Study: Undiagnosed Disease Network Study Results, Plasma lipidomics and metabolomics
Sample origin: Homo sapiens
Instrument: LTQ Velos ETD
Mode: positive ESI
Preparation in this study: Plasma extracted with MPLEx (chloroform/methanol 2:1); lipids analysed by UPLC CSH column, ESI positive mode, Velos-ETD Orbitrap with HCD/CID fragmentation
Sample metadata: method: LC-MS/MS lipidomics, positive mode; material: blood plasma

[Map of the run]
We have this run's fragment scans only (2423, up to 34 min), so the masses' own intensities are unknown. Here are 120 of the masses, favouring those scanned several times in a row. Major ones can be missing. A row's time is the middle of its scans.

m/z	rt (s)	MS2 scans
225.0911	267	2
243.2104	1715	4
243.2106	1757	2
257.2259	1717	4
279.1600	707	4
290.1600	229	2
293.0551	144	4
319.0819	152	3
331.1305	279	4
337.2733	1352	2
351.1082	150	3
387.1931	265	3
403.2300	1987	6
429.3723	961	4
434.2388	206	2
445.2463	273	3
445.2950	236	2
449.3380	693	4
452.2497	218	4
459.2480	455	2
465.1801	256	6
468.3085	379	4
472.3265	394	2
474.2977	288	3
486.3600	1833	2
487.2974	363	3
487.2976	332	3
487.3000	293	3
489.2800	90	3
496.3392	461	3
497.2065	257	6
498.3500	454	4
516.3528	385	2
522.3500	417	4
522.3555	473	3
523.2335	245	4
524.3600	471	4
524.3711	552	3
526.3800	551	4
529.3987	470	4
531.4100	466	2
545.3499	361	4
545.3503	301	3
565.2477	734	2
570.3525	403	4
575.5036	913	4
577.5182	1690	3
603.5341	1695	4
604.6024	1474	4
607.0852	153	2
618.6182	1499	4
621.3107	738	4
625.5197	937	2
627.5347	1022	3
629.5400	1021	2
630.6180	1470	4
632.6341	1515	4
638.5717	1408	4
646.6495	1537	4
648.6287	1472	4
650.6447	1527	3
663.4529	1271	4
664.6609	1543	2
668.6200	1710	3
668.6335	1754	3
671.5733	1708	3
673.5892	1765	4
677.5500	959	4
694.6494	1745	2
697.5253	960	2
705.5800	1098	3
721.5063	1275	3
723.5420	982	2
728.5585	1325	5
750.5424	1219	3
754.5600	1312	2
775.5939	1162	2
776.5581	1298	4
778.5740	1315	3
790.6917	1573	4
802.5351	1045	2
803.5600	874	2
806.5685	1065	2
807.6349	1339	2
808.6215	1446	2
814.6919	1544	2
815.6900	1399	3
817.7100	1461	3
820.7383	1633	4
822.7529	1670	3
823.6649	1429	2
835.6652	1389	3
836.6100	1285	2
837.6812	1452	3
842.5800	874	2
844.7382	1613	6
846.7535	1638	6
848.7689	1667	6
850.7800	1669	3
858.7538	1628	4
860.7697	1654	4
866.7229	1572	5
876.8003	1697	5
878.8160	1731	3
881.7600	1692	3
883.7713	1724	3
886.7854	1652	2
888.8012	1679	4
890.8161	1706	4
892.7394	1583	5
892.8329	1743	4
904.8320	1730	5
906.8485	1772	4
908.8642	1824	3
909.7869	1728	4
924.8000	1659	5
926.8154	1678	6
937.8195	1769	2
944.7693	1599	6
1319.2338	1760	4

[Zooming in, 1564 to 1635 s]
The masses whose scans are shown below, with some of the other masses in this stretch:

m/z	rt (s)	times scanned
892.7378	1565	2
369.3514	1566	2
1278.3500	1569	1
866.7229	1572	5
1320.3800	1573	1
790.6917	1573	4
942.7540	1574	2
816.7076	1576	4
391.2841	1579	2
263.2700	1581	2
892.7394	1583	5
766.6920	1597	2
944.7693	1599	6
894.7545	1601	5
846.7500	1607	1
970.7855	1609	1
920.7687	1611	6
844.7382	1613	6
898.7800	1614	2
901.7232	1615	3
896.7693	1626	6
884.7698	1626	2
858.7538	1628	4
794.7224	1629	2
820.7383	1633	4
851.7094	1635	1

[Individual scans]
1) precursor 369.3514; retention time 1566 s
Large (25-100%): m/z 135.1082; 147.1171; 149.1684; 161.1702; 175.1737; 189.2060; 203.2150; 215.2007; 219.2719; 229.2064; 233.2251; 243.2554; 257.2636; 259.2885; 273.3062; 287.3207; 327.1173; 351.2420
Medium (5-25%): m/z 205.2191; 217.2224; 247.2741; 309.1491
Ion formula C27H45+; adduct and structure open. A better scan would help confirm this.

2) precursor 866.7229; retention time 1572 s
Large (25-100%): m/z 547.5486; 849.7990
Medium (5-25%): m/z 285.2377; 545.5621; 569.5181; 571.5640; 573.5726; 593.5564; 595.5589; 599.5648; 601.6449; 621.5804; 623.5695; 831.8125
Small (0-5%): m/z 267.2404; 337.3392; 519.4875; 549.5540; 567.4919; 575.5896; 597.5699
Tentative composition C55H96NO6+.

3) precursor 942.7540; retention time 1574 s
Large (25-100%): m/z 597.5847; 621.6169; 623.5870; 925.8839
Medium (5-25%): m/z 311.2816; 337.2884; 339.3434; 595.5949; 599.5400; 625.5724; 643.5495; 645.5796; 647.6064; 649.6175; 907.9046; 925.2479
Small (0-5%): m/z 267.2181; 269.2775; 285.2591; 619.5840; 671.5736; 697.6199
Tentative composition C61H100NO6+. Confidence 0.80.
Annotated peaks: 649.6175: C45H79NO+•; 645.5796: C42H77O4+; 625.5724: C46H73+; 621.6169: C41H81O3+; 599.5400: C40H71O3+; 597.5847: C41H75NO+•; 337.2884: C25H37+

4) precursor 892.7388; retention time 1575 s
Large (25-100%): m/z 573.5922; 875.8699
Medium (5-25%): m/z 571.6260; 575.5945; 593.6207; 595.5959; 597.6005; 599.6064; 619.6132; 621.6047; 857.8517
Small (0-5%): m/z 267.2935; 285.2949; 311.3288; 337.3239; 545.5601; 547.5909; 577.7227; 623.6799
Ion formula C57H98NO6+; adduct and structure open. A better scan would help confirm this.

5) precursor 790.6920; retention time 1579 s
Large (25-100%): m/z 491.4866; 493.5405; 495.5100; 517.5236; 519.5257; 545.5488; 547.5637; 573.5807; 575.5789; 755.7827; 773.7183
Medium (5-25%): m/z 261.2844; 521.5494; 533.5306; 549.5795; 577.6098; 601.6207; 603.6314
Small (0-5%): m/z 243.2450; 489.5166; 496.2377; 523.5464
Tentative composition C49H92NO6+. A better scan would help confirm this.

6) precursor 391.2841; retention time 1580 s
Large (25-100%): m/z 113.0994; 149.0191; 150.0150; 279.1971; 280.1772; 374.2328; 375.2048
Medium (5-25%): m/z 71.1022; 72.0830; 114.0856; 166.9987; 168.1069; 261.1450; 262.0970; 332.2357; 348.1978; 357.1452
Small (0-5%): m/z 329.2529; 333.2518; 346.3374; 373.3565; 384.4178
Tentative composition C24H39O4+. Much of the strong signal is not assigned to this ion.

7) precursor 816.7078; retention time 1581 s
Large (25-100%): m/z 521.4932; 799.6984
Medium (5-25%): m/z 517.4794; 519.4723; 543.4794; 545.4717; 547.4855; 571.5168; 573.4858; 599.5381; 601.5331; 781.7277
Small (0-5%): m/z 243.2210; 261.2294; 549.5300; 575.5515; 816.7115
Tentative composition C51H94NO6+.

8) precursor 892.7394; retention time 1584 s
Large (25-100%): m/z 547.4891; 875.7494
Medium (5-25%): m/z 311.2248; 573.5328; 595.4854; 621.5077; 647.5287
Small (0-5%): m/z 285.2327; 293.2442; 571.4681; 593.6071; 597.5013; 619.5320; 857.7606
C57H98NO6+; most likely C57H94O6 as [M+NH4]+. No structure assigned. A better scan would help confirm this. Confidence 0.84.
Annotated peaks: 647.5287: C43H69NO3+•; 621.5077: C38H69O6+; 547.4891: C39H63O+

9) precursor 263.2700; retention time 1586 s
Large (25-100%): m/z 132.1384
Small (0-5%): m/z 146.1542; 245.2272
Tentative composition C14H35N2O2+. Confidence 0.74.
Annotated peaks: 132.1384: C7H18NO+

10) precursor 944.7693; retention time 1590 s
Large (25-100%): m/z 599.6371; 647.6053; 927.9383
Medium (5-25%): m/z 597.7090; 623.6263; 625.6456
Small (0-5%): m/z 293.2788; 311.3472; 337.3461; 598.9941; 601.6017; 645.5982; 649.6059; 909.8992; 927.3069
Tentative composition C61H102NO6+. Confidence 0.76.

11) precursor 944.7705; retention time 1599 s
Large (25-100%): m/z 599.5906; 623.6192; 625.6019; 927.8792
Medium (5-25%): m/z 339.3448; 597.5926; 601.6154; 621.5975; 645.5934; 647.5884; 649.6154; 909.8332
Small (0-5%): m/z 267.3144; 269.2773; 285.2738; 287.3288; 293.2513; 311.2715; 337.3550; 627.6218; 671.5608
Tentative composition C61H102NO6+.

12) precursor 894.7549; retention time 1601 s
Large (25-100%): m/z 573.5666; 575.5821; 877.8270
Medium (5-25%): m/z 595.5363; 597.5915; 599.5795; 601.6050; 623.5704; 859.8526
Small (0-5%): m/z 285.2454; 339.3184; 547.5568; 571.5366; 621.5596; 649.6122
Tentative composition C57H100NO6+.

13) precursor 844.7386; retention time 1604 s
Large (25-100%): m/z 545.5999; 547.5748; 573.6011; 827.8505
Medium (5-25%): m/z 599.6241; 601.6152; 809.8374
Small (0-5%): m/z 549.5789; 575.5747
Tentative composition C53H98NO6+.

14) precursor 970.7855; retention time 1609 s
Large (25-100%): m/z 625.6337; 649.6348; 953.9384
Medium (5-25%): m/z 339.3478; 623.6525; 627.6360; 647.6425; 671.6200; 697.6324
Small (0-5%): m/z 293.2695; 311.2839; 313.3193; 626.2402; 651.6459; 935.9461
Tentative composition C63H104NO6+.

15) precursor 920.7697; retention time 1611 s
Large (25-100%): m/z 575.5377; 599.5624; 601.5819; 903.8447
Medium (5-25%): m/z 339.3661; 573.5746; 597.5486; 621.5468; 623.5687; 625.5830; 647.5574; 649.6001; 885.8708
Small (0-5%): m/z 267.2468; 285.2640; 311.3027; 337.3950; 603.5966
Tentative composition C59H102NO6+.

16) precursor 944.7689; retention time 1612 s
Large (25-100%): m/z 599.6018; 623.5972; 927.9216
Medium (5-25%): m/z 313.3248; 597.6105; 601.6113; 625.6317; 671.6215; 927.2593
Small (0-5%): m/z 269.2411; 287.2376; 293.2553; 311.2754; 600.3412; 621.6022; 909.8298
Tentative composition C61H102NO6+. Confidence 0.86. Likely class: Glycerolipids.
Annotated peaks: 623.5972: C40H79O4+; 599.6018: C41H77NO+•

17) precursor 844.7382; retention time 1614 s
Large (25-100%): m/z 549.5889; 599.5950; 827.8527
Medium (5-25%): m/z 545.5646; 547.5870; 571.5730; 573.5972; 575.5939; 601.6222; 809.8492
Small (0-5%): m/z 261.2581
Ion formula C53H98NO6+; adduct and structure open. A better scan would help confirm this.

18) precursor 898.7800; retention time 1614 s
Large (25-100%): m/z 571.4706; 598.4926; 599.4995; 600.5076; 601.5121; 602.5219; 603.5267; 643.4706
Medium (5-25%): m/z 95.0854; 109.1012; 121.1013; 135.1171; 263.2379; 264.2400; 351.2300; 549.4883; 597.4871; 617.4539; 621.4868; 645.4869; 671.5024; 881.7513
Tentative composition C57H102NO6+. What was isolated is the M+2 isotope of that ion.

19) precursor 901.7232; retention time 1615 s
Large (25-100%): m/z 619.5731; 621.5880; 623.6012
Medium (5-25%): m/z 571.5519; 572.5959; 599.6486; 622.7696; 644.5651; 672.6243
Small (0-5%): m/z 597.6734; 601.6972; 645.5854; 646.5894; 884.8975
Ion formula C57H98NaO6+; adduct and structure open. A better scan would help confirm this.

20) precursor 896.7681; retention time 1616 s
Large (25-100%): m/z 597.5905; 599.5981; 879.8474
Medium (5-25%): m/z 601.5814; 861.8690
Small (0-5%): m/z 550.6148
Tentative composition C57H102NO6+. Much of the strong signal is not assigned to this ion.

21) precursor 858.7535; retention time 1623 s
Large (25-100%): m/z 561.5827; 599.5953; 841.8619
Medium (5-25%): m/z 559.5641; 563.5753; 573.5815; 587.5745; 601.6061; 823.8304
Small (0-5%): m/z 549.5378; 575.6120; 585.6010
Tentative composition C54H100NO6+. A better scan would help confirm this.

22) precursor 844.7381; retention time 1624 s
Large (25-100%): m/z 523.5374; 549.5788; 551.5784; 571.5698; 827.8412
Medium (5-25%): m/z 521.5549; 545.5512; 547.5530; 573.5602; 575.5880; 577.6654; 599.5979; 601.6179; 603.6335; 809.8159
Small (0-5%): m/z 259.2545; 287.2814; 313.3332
Tentative composition C53H98NO6+.

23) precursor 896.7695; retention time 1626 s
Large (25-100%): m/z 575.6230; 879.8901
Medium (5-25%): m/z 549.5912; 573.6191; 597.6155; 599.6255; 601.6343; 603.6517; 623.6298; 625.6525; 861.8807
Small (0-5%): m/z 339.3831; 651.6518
Tentative composition C57H102NO6+.

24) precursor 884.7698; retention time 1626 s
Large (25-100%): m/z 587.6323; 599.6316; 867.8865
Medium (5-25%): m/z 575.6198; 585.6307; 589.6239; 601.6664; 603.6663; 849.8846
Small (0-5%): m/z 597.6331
Tentative composition C56H102NO6+. Much of the strong signal is not assigned to this ion.

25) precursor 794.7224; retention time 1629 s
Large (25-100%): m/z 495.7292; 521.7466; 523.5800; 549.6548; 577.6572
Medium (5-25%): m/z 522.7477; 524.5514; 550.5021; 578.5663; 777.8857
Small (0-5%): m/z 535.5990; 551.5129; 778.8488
Tentative composition C49H96NO6+.

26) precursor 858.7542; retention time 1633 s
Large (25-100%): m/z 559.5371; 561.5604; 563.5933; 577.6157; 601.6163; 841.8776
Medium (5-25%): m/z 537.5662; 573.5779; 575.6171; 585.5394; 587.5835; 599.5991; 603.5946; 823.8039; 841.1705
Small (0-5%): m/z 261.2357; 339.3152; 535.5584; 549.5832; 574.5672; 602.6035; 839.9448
Tentative composition C54H100NO6+. Confidence 0.80.
Annotated peaks: 599.5991: C38H79O4+; 561.5604: C38H73O2+

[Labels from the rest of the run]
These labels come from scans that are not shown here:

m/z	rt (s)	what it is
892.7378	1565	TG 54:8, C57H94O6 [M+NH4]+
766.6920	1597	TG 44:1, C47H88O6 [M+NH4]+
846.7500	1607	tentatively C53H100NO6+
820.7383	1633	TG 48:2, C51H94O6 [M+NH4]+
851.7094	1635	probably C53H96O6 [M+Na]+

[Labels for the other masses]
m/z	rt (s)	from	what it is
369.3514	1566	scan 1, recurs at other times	probably C27H45+ (perhaps background, or a peak's tail)
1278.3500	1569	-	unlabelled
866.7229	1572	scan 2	tentatively C55H96NO6+
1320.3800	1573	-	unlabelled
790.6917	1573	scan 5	tentatively C49H92NO6+
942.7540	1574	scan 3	tentatively C61H100NO6+
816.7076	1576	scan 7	tentatively C51H94NO6+
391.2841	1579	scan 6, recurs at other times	tentatively C24H39O4+ (the spectrum may be mixed) (perhaps background, or a peak's tail)
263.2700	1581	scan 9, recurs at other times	tentatively C14H35N2O2+ (perhaps background, or a peak's tail)
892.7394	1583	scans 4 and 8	probably C57H94O6 [M+NH4]+
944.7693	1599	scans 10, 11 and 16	tentatively C61H102NO6+
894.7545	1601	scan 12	tentatively C57H100NO6+
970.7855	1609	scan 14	tentatively C63H104NO6+
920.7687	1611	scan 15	tentatively C59H102NO6+
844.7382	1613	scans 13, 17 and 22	tentatively C53H98NO6+
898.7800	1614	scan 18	perhaps an isotope peak of C57H102NO6+
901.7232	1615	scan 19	probably C57H98NaO6+
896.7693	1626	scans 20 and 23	tentatively C57H102NO6+ (the spectrum may be mixed)
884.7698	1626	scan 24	tentatively C56H102NO6+ (the spectrum may be mixed)
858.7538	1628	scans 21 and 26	tentatively C54H100NO6+
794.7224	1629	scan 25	tentatively C49H96NO6+